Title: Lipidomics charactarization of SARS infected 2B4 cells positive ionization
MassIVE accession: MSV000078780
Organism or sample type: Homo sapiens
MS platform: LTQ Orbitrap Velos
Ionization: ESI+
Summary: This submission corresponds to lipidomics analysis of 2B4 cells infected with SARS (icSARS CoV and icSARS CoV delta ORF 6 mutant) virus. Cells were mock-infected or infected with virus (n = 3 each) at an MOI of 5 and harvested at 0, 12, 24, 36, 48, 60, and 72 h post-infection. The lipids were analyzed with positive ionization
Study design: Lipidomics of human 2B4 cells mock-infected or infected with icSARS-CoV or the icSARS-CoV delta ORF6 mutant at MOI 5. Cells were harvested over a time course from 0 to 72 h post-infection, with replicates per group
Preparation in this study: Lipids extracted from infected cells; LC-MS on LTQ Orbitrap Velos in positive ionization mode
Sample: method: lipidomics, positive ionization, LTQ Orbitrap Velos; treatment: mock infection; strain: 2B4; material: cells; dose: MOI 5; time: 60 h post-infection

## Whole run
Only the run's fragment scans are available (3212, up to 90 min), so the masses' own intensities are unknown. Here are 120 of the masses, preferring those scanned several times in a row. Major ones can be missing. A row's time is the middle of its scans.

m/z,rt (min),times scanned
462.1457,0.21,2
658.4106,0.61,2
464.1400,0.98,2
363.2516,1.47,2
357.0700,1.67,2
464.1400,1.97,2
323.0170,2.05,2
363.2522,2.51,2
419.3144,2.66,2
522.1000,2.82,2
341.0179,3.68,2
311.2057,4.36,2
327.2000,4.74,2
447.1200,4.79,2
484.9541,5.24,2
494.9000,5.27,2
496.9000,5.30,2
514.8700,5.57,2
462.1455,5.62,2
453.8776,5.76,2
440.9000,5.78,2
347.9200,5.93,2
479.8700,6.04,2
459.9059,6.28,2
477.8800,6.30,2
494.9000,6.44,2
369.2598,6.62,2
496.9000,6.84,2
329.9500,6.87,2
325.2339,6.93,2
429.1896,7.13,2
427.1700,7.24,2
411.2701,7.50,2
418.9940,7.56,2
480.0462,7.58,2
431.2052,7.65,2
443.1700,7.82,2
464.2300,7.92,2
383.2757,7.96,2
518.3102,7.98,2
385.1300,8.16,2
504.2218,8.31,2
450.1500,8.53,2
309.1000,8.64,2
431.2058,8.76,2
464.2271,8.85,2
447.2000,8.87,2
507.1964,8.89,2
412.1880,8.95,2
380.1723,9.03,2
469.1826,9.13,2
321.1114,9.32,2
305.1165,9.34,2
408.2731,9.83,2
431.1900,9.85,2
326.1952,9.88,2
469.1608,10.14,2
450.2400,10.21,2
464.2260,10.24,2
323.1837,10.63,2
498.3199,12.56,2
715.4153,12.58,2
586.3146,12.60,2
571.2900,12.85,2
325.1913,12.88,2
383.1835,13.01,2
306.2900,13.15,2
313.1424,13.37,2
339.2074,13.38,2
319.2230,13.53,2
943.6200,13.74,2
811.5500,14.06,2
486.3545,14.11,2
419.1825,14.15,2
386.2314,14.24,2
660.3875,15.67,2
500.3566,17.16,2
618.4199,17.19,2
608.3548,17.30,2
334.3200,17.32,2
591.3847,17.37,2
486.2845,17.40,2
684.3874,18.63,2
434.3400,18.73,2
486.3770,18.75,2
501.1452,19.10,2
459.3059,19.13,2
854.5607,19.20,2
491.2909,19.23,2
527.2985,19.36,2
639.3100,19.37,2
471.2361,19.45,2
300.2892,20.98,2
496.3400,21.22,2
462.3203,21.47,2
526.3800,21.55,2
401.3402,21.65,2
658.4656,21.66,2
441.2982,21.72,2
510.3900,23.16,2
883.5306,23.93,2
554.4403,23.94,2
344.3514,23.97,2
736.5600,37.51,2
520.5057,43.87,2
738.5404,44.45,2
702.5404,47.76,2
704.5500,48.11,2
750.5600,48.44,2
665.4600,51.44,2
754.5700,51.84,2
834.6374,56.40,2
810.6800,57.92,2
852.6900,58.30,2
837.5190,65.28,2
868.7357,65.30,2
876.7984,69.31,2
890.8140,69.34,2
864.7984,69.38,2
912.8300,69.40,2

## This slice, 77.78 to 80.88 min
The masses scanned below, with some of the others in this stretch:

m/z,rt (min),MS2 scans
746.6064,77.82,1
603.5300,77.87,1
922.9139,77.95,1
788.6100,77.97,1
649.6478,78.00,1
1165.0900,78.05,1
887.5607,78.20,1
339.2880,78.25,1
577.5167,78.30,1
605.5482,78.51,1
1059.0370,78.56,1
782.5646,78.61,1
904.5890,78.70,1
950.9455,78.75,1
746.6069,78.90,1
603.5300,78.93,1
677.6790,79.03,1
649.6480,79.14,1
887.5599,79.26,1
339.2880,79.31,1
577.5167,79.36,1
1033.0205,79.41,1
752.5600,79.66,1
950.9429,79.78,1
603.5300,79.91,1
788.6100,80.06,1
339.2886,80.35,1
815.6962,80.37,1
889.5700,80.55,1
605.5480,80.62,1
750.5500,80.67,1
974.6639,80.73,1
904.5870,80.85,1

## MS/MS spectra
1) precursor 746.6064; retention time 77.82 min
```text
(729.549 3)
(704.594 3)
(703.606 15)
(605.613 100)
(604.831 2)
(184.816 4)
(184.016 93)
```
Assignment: Precursor loses HNCO to 703.606. Candidate ion formulas, none certain: C42H85NO7P+ 0.42.

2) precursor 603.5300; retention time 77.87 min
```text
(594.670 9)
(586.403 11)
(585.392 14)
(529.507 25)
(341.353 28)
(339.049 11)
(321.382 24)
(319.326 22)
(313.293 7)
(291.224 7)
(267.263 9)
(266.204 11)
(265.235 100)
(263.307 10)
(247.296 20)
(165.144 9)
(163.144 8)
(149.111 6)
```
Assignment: Tentative composition C39H71O4+. A better scan would help confirm this. Much of the strong signal is not assigned to this ion.

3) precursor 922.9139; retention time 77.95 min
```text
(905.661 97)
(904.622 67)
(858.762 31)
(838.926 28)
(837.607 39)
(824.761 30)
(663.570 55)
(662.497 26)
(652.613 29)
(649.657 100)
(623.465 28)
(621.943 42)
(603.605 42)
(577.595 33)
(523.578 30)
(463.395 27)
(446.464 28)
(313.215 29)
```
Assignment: Tentative composition C59H120NO5+. A better scan would help confirm this.

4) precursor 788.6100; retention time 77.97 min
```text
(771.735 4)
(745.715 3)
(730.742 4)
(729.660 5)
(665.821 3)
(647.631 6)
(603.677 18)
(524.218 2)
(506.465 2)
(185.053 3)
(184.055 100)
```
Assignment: Tentative composition C44H87NO8P+. A better scan would help confirm this. Much of the strong signal is not assigned to this ion.

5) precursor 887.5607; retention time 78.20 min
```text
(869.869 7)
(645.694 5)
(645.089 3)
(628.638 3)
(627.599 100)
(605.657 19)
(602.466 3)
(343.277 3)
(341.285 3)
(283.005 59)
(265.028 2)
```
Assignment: A weak lead: PI 38:4, C47H83O13P, [M+H]+. A better scan would help confirm this. (p = 0.61)

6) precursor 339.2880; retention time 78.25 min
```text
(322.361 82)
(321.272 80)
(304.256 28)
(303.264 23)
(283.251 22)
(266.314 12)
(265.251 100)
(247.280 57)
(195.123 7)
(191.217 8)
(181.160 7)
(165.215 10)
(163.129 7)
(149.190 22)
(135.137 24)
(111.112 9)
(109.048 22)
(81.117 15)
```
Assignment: Tentative composition C21H39O3+. A better scan would help confirm this. Much of the strong signal is not assigned to this ion.

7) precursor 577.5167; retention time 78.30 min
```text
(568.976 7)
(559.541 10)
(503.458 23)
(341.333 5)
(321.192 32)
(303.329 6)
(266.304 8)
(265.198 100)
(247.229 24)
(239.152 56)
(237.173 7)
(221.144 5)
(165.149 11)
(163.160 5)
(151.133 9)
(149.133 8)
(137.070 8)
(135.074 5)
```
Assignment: Tentative composition C37H69O4+. A better scan would help confirm this. Much of the strong signal is not assigned to this ion.

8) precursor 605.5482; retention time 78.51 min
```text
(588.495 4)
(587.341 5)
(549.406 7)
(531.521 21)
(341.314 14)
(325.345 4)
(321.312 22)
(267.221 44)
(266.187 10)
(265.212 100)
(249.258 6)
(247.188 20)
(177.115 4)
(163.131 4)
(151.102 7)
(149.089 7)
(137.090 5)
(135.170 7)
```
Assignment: The ion is C39H73O4+. A better scan would help confirm this.

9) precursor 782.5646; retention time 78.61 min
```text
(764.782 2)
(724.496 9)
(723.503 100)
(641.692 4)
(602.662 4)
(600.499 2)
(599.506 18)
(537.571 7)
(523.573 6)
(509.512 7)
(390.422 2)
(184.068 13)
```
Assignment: The ion is C42H82NNaO8P+. Much of the strong signal is not assigned to this ion.

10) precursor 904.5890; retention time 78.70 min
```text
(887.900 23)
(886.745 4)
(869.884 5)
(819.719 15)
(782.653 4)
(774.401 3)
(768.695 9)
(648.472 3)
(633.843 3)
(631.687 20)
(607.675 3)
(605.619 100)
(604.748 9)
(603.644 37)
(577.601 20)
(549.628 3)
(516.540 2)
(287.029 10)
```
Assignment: A weak lead: PI 38:4, C47H83O13P, [M+NH4]+. (p = 0.58).
Peak formulas, by exact mass:
  m/z 603.644 C42H83O+
  m/z 287.029 C11H12O7P+

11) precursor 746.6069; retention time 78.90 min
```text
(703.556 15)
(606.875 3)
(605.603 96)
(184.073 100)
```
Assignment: A weak lead: PC O-34:1, C42H84NO7P, [M+H]+. (p = 0.57).
Peak formulas, by exact mass:
  m/z 703.556 C40H80O7P+ (C2H5N lost)

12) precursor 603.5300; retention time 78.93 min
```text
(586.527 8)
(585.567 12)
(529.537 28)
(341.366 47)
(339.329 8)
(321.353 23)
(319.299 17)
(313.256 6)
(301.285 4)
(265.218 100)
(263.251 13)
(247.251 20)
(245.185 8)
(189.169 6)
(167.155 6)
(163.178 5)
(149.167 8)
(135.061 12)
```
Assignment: Tentative composition C39H71O4+. (p = 0.58).
Peak formulas, by exact mass:
  m/z 529.537 C37H69O+ (C2H2O3 lost)
  m/z 339.329 C22H43O2+
  m/z 321.353 C23H45+
  m/z 319.299 C22H39O+
  m/z 301.285 C22H37+
  m/z 265.218 C17H29O2+

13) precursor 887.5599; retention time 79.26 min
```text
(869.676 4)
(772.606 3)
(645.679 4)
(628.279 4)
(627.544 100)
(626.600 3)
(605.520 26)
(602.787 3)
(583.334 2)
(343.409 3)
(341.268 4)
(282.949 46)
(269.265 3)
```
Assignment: C45H85NaO13P+; most likely C45H85O13P as [M+Na]+. No structure assigned. (p = 0.92) Class: Glycerophospholipids. A better scan would help confirm this.

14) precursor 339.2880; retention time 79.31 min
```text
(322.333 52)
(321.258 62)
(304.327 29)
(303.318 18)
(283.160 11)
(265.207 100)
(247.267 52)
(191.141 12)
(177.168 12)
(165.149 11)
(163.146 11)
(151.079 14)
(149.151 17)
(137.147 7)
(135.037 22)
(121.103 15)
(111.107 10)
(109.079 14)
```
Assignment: The ion is C21H39O3+. A better scan would help confirm this. Much of the strong signal is not assigned to this ion.

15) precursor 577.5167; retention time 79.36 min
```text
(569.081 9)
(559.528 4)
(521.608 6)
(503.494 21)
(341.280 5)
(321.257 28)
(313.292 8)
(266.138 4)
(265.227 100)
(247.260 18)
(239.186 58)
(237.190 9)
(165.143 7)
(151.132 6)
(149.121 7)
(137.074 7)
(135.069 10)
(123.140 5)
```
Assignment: Tentative composition C37H69O4+. A better scan would help confirm this. Much of the strong signal is not assigned to this ion.

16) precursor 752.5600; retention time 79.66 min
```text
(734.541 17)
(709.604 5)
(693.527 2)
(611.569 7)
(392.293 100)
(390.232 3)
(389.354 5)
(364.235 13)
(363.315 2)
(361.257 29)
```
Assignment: The ion is C43H79NO7P+. (p = 0.96). Class: Glycerophospholipids.
Peak formulas, by exact mass:
  m/z 734.541 C43H77NO6P+ (H2O lost)

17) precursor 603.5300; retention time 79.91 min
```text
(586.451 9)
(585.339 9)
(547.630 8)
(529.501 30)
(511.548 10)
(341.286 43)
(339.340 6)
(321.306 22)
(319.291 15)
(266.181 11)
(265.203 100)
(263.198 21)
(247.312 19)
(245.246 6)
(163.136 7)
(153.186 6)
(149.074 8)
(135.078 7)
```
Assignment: Tentative composition C39H71O4+. A better scan would help confirm this. Much of the strong signal is not assigned to this ion.

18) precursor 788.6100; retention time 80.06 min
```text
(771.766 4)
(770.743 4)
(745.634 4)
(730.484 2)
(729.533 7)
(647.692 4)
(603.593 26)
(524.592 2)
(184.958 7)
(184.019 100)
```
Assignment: Tentative composition C44H87NO8P+. A better scan would help confirm this. Much of the strong signal is not assigned to this ion.

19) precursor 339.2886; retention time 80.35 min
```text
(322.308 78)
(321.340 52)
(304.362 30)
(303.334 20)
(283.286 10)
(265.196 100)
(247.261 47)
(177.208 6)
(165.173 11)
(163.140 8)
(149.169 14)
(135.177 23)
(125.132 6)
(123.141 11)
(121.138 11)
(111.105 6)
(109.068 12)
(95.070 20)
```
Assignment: Tentative composition C21H39O3+. A better scan would help confirm this. Much of the strong signal is not assigned to this ion.

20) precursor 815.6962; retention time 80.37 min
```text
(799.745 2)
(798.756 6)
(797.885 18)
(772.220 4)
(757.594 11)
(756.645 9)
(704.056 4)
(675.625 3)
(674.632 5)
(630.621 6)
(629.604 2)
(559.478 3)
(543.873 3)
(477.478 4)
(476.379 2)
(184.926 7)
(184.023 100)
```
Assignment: Tentative composition C47H96N2O6P+. A better scan would help confirm this.

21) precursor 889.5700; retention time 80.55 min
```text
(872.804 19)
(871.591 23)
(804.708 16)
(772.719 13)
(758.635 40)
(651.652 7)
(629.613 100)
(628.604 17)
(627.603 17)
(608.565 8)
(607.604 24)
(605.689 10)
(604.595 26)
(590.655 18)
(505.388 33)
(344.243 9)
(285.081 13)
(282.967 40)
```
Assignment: A weak lead: PI 38:4, C47H83O13P, [M+H]+. What was isolated is the M+2 isotope of that ion. (p = 0.59)

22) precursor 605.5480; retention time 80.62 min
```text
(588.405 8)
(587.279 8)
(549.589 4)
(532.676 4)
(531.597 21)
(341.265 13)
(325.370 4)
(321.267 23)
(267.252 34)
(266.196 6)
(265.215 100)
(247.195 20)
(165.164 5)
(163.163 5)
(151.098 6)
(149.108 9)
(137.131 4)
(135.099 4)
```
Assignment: C39H73O4+; most likely C39H74O5 as [M+H-H2O]+. No structure assigned. A better scan would help confirm this. (p = 0.87).
Peak formulas, by exact mass:
  m/z 341.265 C20H37O4+
  m/z 265.215 C17H29O2+
  m/z 165.164 C12H21+
  m/z 151.098 C6H15O4+

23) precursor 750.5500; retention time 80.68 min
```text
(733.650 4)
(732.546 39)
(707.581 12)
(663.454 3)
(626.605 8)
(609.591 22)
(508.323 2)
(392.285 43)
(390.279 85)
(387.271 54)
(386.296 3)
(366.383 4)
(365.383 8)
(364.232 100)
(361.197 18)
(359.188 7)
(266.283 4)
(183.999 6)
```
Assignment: Precursor loses H2O to 732.546. Candidate ion formulas, none certain: C40H82NO7P2+ 0.22.

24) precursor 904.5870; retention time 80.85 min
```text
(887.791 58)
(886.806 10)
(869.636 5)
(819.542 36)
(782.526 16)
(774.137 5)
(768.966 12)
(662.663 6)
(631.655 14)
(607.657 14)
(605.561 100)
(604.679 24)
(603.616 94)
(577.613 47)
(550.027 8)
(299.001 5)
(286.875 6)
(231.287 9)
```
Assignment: Tentative composition C47H87NO13P+. (p = 0.58).
Peak formulas, by exact mass:
  m/z 819.542 C43H80O12P+ (C4H7NO lost)

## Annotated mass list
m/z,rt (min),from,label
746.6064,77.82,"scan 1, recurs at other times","unassigned (perhaps background, or a peak's tail)"
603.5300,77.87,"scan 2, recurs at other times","tentatively C39H71O4+ (the spectrum may be mixed) (perhaps background, or a peak's tail)"
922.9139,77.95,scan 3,tentatively C59H120NO5+
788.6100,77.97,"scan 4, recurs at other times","tentatively C44H87NO8P+ (the spectrum may be mixed) (perhaps background, or a peak's tail)"
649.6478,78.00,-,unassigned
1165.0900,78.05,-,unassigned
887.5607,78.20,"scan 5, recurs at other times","tentatively PI 38:4, C47H83O13P [M+H]+ (perhaps background, or a peak's tail)"
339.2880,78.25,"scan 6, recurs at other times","tentatively C21H39O3+ (the spectrum may be mixed) (perhaps background, or a peak's tail)"
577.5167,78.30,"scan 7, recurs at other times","tentatively C37H69O4+ (the spectrum may be mixed) (perhaps background, or a peak's tail)"
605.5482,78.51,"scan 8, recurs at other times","probably C39H73O4+ (perhaps background, or a peak's tail)"
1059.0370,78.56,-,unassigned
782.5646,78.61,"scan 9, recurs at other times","probably C42H82NNaO8P+ (the spectrum may be mixed) (perhaps background, or a peak's tail)"
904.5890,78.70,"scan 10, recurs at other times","tentatively PI 38:4, C47H83O13P [M+NH4]+ (perhaps background, or a peak's tail)"
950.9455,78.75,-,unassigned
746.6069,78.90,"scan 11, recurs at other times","tentatively PC O-34:1, C42H84NO7P [M+H]+ (perhaps background, or a peak's tail)"
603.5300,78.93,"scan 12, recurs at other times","tentatively C39H71O4+ (perhaps background, or a peak's tail)"
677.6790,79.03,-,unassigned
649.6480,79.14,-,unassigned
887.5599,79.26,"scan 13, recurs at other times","probably C45H85O13P [M+Na]+ (perhaps background, or a peak's tail)"
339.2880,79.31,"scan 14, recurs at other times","probably C21H39O3+ (the spectrum may be mixed) (perhaps background, or a peak's tail)"
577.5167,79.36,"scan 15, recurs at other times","tentatively C37H69O4+ (the spectrum may be mixed) (perhaps background, or a peak's tail)"
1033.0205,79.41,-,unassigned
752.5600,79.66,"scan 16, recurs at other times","C43H79NO7P+ (perhaps background, or a peak's tail)"
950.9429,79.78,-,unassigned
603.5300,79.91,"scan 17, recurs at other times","tentatively C39H71O4+ (the spectrum may be mixed) (perhaps background, or a peak's tail)"
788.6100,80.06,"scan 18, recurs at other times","tentatively C44H87NO8P+ (the spectrum may be mixed) (perhaps background, or a peak's tail)"
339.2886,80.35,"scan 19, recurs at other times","tentatively C21H39O3+ (the spectrum may be mixed) (perhaps background, or a peak's tail)"
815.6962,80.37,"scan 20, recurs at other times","tentatively C47H96N2O6P+ (perhaps background, or a peak's tail)"
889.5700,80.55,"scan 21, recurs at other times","perhaps an isotope peak of C47H84O13P+ (perhaps background, or a peak's tail)"
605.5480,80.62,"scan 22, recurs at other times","probably C39H74O5 [M+H-H2O]+ (perhaps background, or a peak's tail)"
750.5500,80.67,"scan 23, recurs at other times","unassigned (perhaps background, or a peak's tail)"
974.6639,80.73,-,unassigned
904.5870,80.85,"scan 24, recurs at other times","tentatively C47H87NO13P+ (perhaps background, or a peak's tail)"